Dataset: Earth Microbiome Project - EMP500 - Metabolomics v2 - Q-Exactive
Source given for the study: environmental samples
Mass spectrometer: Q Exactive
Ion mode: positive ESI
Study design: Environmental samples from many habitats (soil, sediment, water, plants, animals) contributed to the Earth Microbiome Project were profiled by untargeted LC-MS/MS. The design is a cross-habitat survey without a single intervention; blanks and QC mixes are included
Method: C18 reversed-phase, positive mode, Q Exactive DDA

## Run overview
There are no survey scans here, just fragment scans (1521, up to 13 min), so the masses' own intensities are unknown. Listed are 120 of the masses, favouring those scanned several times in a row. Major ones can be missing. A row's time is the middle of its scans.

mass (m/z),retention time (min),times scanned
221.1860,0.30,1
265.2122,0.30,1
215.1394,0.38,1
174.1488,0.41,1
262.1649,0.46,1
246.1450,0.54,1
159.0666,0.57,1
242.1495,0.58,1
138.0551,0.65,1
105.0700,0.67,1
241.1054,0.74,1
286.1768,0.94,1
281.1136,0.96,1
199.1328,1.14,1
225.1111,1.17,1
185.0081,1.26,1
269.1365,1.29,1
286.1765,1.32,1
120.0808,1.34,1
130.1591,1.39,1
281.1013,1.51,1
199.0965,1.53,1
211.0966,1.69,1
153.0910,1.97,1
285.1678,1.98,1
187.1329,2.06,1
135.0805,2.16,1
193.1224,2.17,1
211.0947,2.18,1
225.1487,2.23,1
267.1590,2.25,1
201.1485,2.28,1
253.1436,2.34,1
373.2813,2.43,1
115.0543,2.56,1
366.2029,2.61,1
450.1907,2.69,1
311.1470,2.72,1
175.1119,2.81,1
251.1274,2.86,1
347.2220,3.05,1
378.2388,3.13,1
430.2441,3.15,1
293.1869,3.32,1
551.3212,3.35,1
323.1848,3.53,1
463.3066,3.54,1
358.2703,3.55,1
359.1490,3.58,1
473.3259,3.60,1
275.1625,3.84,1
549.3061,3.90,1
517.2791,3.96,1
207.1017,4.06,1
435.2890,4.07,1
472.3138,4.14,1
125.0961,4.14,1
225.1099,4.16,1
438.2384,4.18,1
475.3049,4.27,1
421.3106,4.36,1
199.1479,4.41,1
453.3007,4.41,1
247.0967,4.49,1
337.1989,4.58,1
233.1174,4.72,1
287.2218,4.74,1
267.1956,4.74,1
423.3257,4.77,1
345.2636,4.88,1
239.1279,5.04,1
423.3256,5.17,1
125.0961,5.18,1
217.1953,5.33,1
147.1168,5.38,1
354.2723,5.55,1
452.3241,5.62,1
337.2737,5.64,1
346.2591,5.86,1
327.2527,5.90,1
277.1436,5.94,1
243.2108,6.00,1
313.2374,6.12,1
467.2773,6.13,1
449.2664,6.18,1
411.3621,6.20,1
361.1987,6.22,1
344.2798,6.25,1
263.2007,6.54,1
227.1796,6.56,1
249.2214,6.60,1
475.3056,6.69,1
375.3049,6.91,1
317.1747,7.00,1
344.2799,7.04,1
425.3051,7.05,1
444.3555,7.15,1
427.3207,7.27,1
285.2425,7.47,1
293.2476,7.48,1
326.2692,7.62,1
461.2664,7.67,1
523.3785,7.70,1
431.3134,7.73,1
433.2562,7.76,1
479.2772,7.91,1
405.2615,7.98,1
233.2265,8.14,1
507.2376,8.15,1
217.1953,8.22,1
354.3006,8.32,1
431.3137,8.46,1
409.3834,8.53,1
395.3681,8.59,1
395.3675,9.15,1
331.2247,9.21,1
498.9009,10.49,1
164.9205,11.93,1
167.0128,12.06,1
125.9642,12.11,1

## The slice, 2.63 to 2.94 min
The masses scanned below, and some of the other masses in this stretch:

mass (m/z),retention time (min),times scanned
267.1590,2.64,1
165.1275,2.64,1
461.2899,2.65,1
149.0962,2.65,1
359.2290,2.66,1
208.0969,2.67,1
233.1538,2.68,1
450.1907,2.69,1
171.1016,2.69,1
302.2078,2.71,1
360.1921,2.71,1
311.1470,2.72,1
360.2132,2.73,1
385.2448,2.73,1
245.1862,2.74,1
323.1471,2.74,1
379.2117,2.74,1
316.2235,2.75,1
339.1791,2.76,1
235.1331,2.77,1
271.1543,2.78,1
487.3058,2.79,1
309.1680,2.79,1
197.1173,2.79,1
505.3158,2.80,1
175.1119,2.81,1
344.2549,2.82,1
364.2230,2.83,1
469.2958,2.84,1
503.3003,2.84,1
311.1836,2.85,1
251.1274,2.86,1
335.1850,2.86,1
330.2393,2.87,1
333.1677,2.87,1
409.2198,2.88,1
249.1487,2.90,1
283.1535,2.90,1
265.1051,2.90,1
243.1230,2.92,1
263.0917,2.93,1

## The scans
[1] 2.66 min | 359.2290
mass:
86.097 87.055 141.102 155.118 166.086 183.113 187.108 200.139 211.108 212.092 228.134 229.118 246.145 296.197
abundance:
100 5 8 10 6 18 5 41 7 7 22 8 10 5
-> [M+H]+ of C16H30N4O5; a weak lead is Leu-Asn-Ile, CCC(C)C(NC(=O)C(CC(N)=O)NC(=O)C(N)CC(C)C)C(=O)O or something close to it. Estimated probability 0.52.
Ranked candidates for C16H30N4O5 [M+H]+:
  Leu-Asn-Ile, CCC(C)C(NC(=O)C(CC(N)=O)NC(=O)C(N)CC(C)C)C(=O)O 0.16
  Ile-Asn-Ile, CCC(C)C(N)C(=O)NC(CC(N)=O)C(=O)NC(C(=O)O)C(C)CC 0.12
  Ile-Asn-Leu, CCC(C)C(N)C(=O)NC(CC(N)=O)C(=O)NC(CC(C)C)C(=O)O 0.07
  Leu-Asn-Leu, CC(C)CC(N)C(=O)NC(CC(N)=O)C(=O)NC(CC(C)C)C(=O)O 0.06
  not listed 0.59
Fragment ions:
  86.097 = C5H12N+
  87.055 = C3H7N2O+
  141.102 = C7H13N2O+
  155.118 = C8H15N2O+
  166.086 = C9H12NO2+
  183.113 = C9H15N2O2+
  187.108 = C8H15N2O3+
  200.139 = C9H18N3O2+
  211.108 = C10H15N2O3+
  212.092 = C10H14NO4+
  228.134 = C10H18N3O3+
  229.118 = C10H17N2O4+
  246.145 = C10H20N3O4+
  296.197 = C15H26N3O3+ loss of CH5NO2

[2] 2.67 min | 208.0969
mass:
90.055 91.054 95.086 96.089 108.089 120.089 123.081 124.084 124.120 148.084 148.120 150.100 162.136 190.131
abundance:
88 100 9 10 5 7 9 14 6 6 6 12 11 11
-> C11H14NO3+; most likely C11H13NO3 as [M+H]+. No structure assigned. Estimated probability 0.99.
Ranked candidates for C11H13NO3 [M+H]+:
  phenylacetylalanine, CC(NC(=O)Cc1ccccc1)C(=O)O 0.35
  not listed 0.65
Fragment ions:
  90.055 = C3H8NO2+
  91.054 = C7H7+
  95.086 = C7H11+
  123.081 = C8H11O+ loss of C3H3NO2

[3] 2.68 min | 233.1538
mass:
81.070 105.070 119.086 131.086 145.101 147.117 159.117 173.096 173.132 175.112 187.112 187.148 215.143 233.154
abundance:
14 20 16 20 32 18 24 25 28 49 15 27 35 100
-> Level 4: C15H21O2+.
Fragment ions:
  81.070 = C6H9+
  105.070 = C8H9+
  119.086 = C9H11+
  173.096 = C12H13O+ loss of C3H8O
  175.112 = C12H15O+ loss of C3H6O
  187.112 = C13H15O+ loss of C2H6O
  187.148 = C14H19+ loss of CH2O2
  215.143 = C15H19O+ loss of H2O
  233.154 = C15H21O2+ precursor

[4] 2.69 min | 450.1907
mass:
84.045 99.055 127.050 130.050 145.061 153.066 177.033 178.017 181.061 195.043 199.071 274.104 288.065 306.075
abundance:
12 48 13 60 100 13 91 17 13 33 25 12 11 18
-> C18H32N3O8S+; most likely C18H31N3O8S as [M+H]+. No structure assigned. Estimated probability 0.78. Likely class: Carboxylic acids and derivatives.
Fragment ions:
  84.045 = C4H6NO+
  99.055 = C4H7N2O+
  127.050 = C5H7N2O2+
  130.050 = C5H8NO3+
  145.061 = C5H9N2O3+
  153.066 = C7H9N2O2+
  178.017 = C5H8NO4S+
  181.061 = C8H9N2O3+
  199.071 = C8H11N2O4+
  274.104 = C10H16N3O6+
  288.065 = C10H14N3O5S+
  306.075 = C10H16N3O6S+

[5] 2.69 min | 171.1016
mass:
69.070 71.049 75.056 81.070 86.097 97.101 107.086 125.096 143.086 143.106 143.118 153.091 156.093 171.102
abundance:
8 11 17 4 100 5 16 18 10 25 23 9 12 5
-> Neutral losses: CO to 143.106, CH2O2 to 125.096, CH2O2 + H2O to 107.086. Fragments with one fitting formula: 153.091 C9H13O2+, 143.106 C8H15O2+, 125.096 C8H13O+, 107.086 C8H11+, 97.101 C7H13+, 71.049 C4H7O+, 69.070 C5H9+.

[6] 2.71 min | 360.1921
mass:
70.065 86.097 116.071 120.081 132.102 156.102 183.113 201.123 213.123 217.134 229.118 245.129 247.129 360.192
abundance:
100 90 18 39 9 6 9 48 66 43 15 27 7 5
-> [M+H]+ of C19H25N3O4; probably Phe-Pro-Pro, NC(Cc1ccccc1)C(=O)N1CCCC1C(=O)N1CCCC1C(=O)O or a near isomer. Estimated probability 0.72. Likely class: Polypeptides.
Fragment ions:
  70.065 = C4H8N+
  86.097 = C5H12N+
  116.071 = C5H10NO2+
  120.081 = C8H10N+
  132.102 = C6H14NO2+
  156.102 = C8H14NO2+
  183.113 = C9H15N2O2+
  201.123 = C9H17N2O3+
  213.123 = C10H17N2O3+
  217.134 = C13H17N2O+
  229.118 = C10H17N2O4+
  245.129 = C14H17N2O2+
  360.192 = C19H26N3O4+ precursor

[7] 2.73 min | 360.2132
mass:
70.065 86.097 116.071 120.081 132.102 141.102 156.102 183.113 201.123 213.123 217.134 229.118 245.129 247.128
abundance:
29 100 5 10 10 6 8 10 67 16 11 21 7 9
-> C16H30N3O6+; most likely C16H29N3O6 as [M+H]+. No structure assigned. Estimated probability 0.99.
Ranked candidates for C16H29N3O6 [M+H]+:
  Ile-Asp-Ile, CCC(C)C(N)C(=O)NC(CC(=O)O)C(=O)NC(C(=O)O)C(C)CC 0.13
  Leu-Asp-Ile, CCC(C)C(NC(=O)C(CC(=O)O)NC(=O)C(N)CC(C)C)C(=O)O 0.08
  Ile-Asp-Leu, CCC(C)C(N)C(=O)NC(CC(=O)O)C(=O)NC(CC(C)C)C(=O)O 0.06
  Leu-Asp-Leu, CC(C)CC(N)C(=O)NC(CC(=O)O)C(=O)NC(CC(C)C)C(=O)O 0.06
  not listed 0.67
Fragment ions:
  70.065 = C4H8N+
  86.097 = C5H12N+
  116.071 = C5H10NO2+
  120.081 = C8H10N+
  132.102 = C6H14NO2+
  141.102 = C7H13N2O+
  156.102 = C8H14NO2+
  183.113 = C9H15N2O2+
  201.123 = C9H17N2O3+
  213.123 = C10H17N2O3+
  217.134 = C13H17N2O+
  229.118 = C10H17N2O4+
  245.129 = C14H17N2O2+
  247.128 = C10H19N2O5+

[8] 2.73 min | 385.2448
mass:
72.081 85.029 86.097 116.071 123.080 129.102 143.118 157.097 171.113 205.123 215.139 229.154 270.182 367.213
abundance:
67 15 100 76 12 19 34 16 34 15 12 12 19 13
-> C18H33N4O5+; most likely C18H32N4O5 as [M+H]+. No structure assigned. Estimated probability 0.94.
Fragment ions:
  72.081 = C4H10N+
  85.029 = C4H5O2+
  86.097 = C5H12N+
  116.071 = C5H10NO2+
  123.080 = C8H11O+
  129.102 = C6H13N2O+
  143.118 = C7H15N2O+
  157.097 = C7H13N2O2+
  171.113 = C8H15N2O2+
  205.123 = C13H17O2+
  215.139 = C10H19N2O3+
  229.154 = C11H21N2O3+
  270.182 = C13H24N3O3+

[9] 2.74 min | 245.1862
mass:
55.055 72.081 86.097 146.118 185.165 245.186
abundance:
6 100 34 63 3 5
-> C12H25N2O3+; most likely C12H24N2O3 as [M+H]+. No structure assigned. Estimated probability 1.00. Likely class: Carboxylic acids and derivatives.
Fragment ions:
  55.055 = C4H7+
  72.081 = C4H10N+
  86.097 = C5H12N+
  146.118 = C7H16NO2+ loss of C5H9NO
  245.186 = C12H25N2O3+ precursor

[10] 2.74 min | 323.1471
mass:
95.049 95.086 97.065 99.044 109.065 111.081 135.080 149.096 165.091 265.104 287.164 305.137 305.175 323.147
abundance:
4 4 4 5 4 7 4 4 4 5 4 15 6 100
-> C15H24NaO6+; most likely C15H24O6 as [M+Na]+. No structure assigned. Estimated probability 0.94.
Fragment ions:
  95.049 = C6H7O+
  95.086 = C7H11+
  97.065 = C6H9O+
  99.044 = C5H7O2+
  109.065 = C7H9O+
  111.081 = C7H11O+
  135.080 = C9H11O+
  149.096 = C10H13O+
  165.091 = C10H13O2+
  265.104 = C12H18NaO5+ loss of C3H6O
  305.137 = C15H22NaO5+ loss of H2O
  323.147 = C15H24NaO6+ precursor

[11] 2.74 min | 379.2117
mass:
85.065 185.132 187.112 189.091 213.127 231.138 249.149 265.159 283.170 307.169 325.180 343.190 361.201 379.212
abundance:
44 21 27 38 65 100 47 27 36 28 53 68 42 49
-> Ion formula C21H31O6+; adduct and structure open. Estimated probability 1.00. Likely class: Steroids and steroid derivatives.
Fragment ions:
  85.065 = C5H9O+
  185.132 = C14H17+
  187.112 = C13H15O+
  189.091 = C12H13O2+
  213.127 = C15H17O+
  231.138 = C15H19O2+
  249.149 = C15H21O3+
  265.159 = C19H21O+
  283.170 = C19H23O2+
  307.169 = C21H23O2+
  325.180 = C21H25O3+ loss of 3 H2O
  343.190 = C21H27O4+ loss of 2 H2O
  361.201 = C21H29O5+ loss of H2O
  379.212 = C21H31O6+ precursor

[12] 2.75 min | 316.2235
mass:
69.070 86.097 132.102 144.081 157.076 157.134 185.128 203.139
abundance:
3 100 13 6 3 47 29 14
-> C15H30N3O4+; most likely C15H29N3O4 as [M+H]+. No structure assigned. Estimated probability 1.00.
Ranked candidates for C15H29N3O4 [M+H]+:
  Leu-Ala-Leu, CC(C)CC(N)C(=O)NC(C)C(=O)NC(CC(C)C)C(=O)O 0.13
  not listed 0.87
Fragment ions:
  86.097 = C5H12N+
  132.102 = C6H14NO2+
  144.081 = C10H10N+
  157.134 = C8H17N2O+
  185.128 = C9H17N2O2+
  203.139 = C9H19N2O3+

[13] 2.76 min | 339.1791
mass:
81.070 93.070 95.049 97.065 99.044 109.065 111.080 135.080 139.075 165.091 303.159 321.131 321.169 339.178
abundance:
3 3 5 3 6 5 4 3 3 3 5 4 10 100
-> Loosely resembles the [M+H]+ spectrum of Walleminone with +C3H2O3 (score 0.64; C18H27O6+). Ranked ion formulas (unconfirmed): C12H28N4O5P+, score 0.12. Neutral losses: H2O to 321.169, 2 H2O to 303.159. Fragments with one fitting formula: 165.091 C10H13O2+, 139.075 C8H11O2+, 135.080 C9H11O+, 111.080 C7H11O+, 109.065 C7H9O+, 99.044 C5H7O2+, 97.065 C6H9O+, 95.049 C6H7O+, 93.070 C7H9+, 81.070 C6H9+.

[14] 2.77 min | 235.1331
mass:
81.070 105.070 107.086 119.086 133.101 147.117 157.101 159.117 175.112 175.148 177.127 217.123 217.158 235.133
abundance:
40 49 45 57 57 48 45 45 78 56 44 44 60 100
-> Ion formula C14H19O3+; adduct and structure open. Estimated probability 1.00.
Fragment ions:
  81.070 = C6H9+
  105.070 = C8H9+
  107.086 = C8H11+
  119.086 = C9H11+
  157.101 = C12H13+ loss of C2H6O3
  175.112 = C12H15O+ loss of C2H4O2
  177.127 = C12H17O+ loss of C2H2O2
  217.123 = C14H17O2+ loss of H2O
  235.133 = C14H19O3+ precursor

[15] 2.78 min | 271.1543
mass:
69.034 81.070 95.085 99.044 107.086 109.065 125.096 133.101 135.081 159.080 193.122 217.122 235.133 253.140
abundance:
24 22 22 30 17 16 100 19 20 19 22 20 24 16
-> Ion formula C14H23O5+; adduct and structure open. Estimated probability 0.97.
Fragment ions:
  69.034 = C4H5O+
  81.070 = C6H9+
  95.085 = C7H11+
  99.044 = C5H7O2+
  107.086 = C8H11+
  109.065 = C7H9O+
  125.096 = C8H13O+
  135.081 = C9H11O+
  159.080 = C11H11O+
  193.122 = C12H17O2+ loss of C2H6O3
  217.122 = C14H17O2+ loss of 3 H2O
  235.133 = C14H19O3+ loss of 2 H2O

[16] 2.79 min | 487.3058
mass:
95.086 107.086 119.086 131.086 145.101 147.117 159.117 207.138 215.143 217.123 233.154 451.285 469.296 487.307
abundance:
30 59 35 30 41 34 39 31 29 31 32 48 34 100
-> Ion formula C29H43O6+; adduct and structure open. Estimated probability 0.98.
Fragment ions:
  95.086 = C7H11+
  107.086 = C8H11+
  119.086 = C9H11+
  207.138 = C13H19O2+
  215.143 = C15H19O+
  217.123 = C14H17O2+
  233.154 = C15H21O2+
  451.285 = C29H39O4+ loss of 2 H2O
  469.296 = C29H41O5+ loss of H2O
  487.307 = C29H43O6+ precursor

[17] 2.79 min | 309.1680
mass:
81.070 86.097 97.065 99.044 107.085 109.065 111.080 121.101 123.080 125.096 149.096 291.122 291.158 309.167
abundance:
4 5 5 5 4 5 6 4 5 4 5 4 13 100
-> Neutral losses: H2O to 291.158. Fragments with one fitting formula: 149.096 C10H13O+, 125.096 C8H13O+, 123.080 C8H11O+, 111.080 C7H11O+, 109.065 C7H9O+, 107.085 C8H11+, 99.044 C5H7O2+, 97.065 C6H9O+, 86.097 C5H12N+, 81.070 C6H9+. Often a marker: 86.097 (leucine or isoleucine immonium); isomers are possible.

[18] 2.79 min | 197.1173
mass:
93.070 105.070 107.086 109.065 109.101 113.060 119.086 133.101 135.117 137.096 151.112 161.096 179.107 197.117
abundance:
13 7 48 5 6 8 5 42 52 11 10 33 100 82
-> Level 2: Loliolide | C11H16O3 | [M+H]+ | C1C(O)CC2(C)OC(=O)C=C2C1(C)C. Compound class: Organoheterocyclic compounds / Benzofurans.
Fragment ions:
  93.070 = C7H9+
  105.070 = C8H9+ loss of C3H8O3
  107.086 = C8H11+ loss of C3H6O3
  109.065 = C7H9O+ loss of C4H8O2
  109.101 = C8H13+ loss of C3H4O3
  113.060 = C6H9O2+ loss of C5H8O
  119.086 = C9H11+ loss of C2H6O3
  137.096 = C9H13O+ loss of C2H4O2
  151.112 = C10H15O+ loss of CH2O2
  161.096 = C11H13O+ loss of 2 H2O
  179.107 = C11H15O2+ loss of H2O
  197.117 = C11H17O3+ precursor

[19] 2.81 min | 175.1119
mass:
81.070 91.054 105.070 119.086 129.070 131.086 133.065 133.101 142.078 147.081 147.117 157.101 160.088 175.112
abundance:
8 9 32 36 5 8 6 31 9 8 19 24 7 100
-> Ion formula C12H15O+; adduct and structure open. Estimated probability 1.00.
Fragment ions:
  81.070 = C6H9+ loss of C6H6O
  91.054 = C7H7+ loss of C5H8O
  105.070 = C8H9+ loss of C4H6O
  119.086 = C9H11+ loss of C3H4O
  129.070 = C10H9+ loss of C2H6O
  133.065 = C9H9O+ loss of C3H6
  142.078 = C11H10+•
  147.081 = C10H11O+ loss of C2H4
  157.101 = C12H13+ loss of H2O
  160.088 = C11H12O+•
  175.112 = C12H15O+ precursor

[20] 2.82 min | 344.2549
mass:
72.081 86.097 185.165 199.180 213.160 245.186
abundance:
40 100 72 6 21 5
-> C17H34N3O4+; most likely C17H33N3O4 as [M+H]+. No structure assigned. Estimated probability 0.99. Likely class: Polypeptides.
Ranked candidates for C17H33N3O4 [M+H]+:
  Val-Ile-Ile, CCC(C)C(NC(=O)C(NC(=O)C(N)C(C)C)C(C)CC)C(=O)O 0.06
  Val-Ile-Leu, CCC(C)C(NC(=O)C(N)C(C)C)C(=O)NC(CC(C)C)C(=O)O 0.04
  Val-Leu-Ile, CCC(C)C(NC(=O)C(CC(C)C)NC(=O)C(N)C(C)C)C(=O)O 0.03
  not listed 0.87
Fragment ions:
  72.081 = C4H10N+
  86.097 = C5H12N+
  185.165 = C10H21N2O+
  199.180 = C11H23N2O+
  213.160 = C11H21N2O2+
  245.186 = C12H25N2O3+ loss of C5H9NO

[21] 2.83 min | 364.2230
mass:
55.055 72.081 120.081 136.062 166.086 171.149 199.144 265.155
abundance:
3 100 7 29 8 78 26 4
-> [M+H]+ of C19H29N3O4; probably Val-Val-Phe, CC(C)C(N)C(=O)NC(C(=O)NC(Cc1ccccc1)C(=O)O)C(C)C or a near isomer. Estimated probability 0.75. Likely class: Polypeptides.
Fragment ions:
  72.081 = C4H10N+
  120.081 = C8H10N+
  166.086 = C9H12NO2+
  171.149 = C9H19N2O+
  199.144 = C10H19N2O2+

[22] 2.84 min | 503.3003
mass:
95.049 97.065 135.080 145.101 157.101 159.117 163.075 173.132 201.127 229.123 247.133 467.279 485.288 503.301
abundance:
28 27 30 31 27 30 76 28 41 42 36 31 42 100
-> Ion formula C29H43O7+; adduct and structure open. Estimated probability 0.90.
Ranked candidates for C29H42O7 [M+H]+:
  Spirofungin A, CC(C=CC(O)C(C)C=CC(=O)O)=CCC1OC2(CCC(C)C(C=CC(C)=CC(=O)O)O2)CCC1C 0.40
  C=C1CC(C)CC2CCC(CC=CC(=O)OC(C(O)C=CC3CC(C)=CCO3)CC3OC3C(O)C1)O2 0.08
  C=C1CC(C)CC2CC=CC(CC=CC(=O)OC(C(O)C=CC3CCCCO3)CC3OC3C(O)C1)O2 0.04
  not listed 0.48
Fragment ions:
  95.049 = C6H7O+
  97.065 = C6H9O+
  135.080 = C9H11O+
  157.101 = C12H13+
  163.075 = C10H11O2+
  201.127 = C14H17O+
  229.123 = C15H17O2+
  247.133 = C15H19O3+
  467.279 = C29H39O5+ loss of 2 H2O
  503.301 = C29H43O7+ precursor

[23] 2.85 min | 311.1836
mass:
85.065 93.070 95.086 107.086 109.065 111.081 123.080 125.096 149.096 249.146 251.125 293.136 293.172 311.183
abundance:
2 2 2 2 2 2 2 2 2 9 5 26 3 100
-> Best ion formula, uncertain: C15H28NaO5+. A better scan would help confirm this.

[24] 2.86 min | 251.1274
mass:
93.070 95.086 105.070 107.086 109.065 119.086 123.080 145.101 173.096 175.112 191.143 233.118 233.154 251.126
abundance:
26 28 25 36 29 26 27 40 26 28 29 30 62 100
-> Neutral losses: H2O to 233.118, C5H8O4 to 119.086, C6H10O4 to 105.070. Fragments with one fitting formula: 123.080 C8H11O+, 119.086 C9H11+, 109.065 C7H9O+, 107.086 C8H11+, 105.070 C8H9+, 95.086 C7H11+, 93.070 C7H9+.

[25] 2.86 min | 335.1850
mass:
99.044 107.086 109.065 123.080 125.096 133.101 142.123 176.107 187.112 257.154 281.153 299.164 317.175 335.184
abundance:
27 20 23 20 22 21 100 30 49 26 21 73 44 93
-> Neutral losses: H2O to 317.175, 2 H2O to 299.164, 3 H2O to 281.153. Fragments with one fitting formula: 142.123 C8H16NO+, 125.096 C8H13O+, 123.080 C8H11O+, 109.065 C7H9O+, 107.086 C8H11+, 99.044 C5H7O2+.

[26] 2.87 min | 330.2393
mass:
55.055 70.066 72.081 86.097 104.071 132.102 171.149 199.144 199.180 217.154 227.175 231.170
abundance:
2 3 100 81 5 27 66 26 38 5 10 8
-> C16H32N3O4+; most likely C16H31N3O4 as [M+H]+. No structure assigned. Estimated probability 0.98.
Fragment ions:
  72.081 = C4H10N+
  86.097 = C5H12N+
  104.071 = C4H10NO2+
  132.102 = C6H14NO2+
  171.149 = C9H19N2O+
  199.144 = C10H19N2O2+
  199.180 = C11H23N2O+
  217.154 = C10H21N2O3+
  227.175 = C12H23N2O2+
  231.170 = C11H23N2O3+ loss of C5H9NO

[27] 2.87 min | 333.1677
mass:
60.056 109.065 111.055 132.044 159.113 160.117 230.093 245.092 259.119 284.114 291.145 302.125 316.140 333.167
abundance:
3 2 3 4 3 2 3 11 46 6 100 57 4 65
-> Best ion formula, uncertain: C15H21N6O3+. Estimated probability 0.71.
Fragment ions:
  132.044 = C8H6NO+
  245.092 = C13H13N2O3+ loss of C2H8N4
  259.119 = C13H15N4O2+ loss of C2H6N2O
  284.114 = C14H14N5O2+
  291.145 = C14H19N4O3+ loss of CH2N2
  302.125 = C14H16N5O3+ loss of CH5N
  316.140 = C15H18N5O3+ loss of NH3
  333.167 = C15H21N6O3+ precursor

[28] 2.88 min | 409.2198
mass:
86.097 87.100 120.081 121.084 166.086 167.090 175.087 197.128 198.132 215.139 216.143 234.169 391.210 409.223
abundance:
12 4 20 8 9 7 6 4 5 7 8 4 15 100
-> Fragments with one fitting formula: 166.086 C9H12NO2+, 120.081 C8H10N+, 86.097 C5H12N+. Often a marker: 120.081 (phenylalanine immonium), 86.097 (leucine or isoleucine immonium); isomers are possible.

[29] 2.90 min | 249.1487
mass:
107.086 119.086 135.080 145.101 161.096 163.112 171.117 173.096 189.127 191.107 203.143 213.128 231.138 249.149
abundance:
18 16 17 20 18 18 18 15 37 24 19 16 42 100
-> Ion formula C15H21O3+; adduct and structure open. Estimated probability 1.00.
Fragment ions:
  107.086 = C8H11+
  119.086 = C9H11+
  135.080 = C9H11O+
  161.096 = C11H13O+ loss of C4H8O2
  163.112 = C11H15O+ loss of C4H6O2
  171.117 = C13H15+ loss of C2H6O3
  173.096 = C12H13O+ loss of C3H8O2
  189.127 = C13H17O+ loss of C2H4O2
  191.107 = C12H15O2+ loss of C3H6O
  203.143 = C14H19O+ loss of CH2O2
  213.128 = C15H17O+ loss of 2 H2O
  231.138 = C15H19O2+ loss of H2O
  249.149 = C15H21O3+ precursor

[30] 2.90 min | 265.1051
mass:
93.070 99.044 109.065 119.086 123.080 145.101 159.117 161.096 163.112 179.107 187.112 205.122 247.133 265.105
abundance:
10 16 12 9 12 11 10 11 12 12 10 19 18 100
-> C12H18NaO5+; most likely C12H18O5 as [M+Na]+. No structure assigned. Estimated probability 0.80.
Fragment ions:
  93.070 = C7H9+
  99.044 = C5H7O2+
  109.065 = C7H9O+
  119.086 = C9H11+
  123.080 = C8H11O+
  161.096 = C11H13O+
  163.112 = C11H15O+
  179.107 = C11H15O2+ loss of CH3NaO3
  265.105 = C12H18NaO5+ precursor

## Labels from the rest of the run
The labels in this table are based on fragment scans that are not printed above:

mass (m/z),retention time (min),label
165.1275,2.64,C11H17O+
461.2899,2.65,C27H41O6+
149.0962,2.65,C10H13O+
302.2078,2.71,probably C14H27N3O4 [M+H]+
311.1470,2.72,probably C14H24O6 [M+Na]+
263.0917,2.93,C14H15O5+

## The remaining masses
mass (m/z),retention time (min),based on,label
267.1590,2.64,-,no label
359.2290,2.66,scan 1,"tentatively Leu-Asn-Ile or an isomer, C16H30N4O5 [M+H]+"
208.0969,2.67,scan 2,probably C11H13NO3 [M+H]+
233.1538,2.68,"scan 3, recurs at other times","C15H21O2+ (perhaps background, or a peak's tail)"
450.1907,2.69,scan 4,probably C18H31N3O8S [M+H]+
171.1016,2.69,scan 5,no label
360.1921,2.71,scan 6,"likely Phe-Pro-Pro or an isomer, C19H25N3O4 [M+H]+"
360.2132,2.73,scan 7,probably C16H29N3O6 [M+H]+
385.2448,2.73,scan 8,probably C18H32N4O5 [M+H]+
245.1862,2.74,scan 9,probably C12H24N2O3 [M+H]+
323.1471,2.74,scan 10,probably C15H24O6 [M+Na]+
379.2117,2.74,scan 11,C21H31O6+
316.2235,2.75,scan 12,probably C15H29N3O4 [M+H]+
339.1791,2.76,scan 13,no label
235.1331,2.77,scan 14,C14H19O3+
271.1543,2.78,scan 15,C14H23O5+
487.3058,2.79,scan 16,C29H43O6+
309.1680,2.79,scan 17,no label
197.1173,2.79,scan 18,"putatively Loliolide, C11H16O3 [M+H]+"
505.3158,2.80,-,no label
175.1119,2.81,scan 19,C12H15O+
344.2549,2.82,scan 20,probably C17H33N3O4 [M+H]+
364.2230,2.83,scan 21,"likely Val-Val-Phe or an isomer, C19H29N3O4 [M+H]+"
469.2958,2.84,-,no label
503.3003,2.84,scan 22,C29H43O7+
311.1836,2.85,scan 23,tentatively C15H28NaO5+
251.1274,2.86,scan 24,no label
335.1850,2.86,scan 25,no label
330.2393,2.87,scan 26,probably C16H31N3O4 [M+H]+
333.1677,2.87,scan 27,tentatively C15H21N6O3+
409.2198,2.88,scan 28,no label
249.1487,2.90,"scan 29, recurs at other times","C15H21O3+ (perhaps background, or a peak's tail)"
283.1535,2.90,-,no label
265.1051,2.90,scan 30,probably C12H18O5 [M+Na]+
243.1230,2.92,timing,probably [M+H]+ of the molecule that gives 265.1051 (C12H18O5)

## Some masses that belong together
- At 2.90 min, 2 masses probably come from one molecule, C12H18O5: 265.1051 [M+Na]+ and 243.1230 [M+H]+.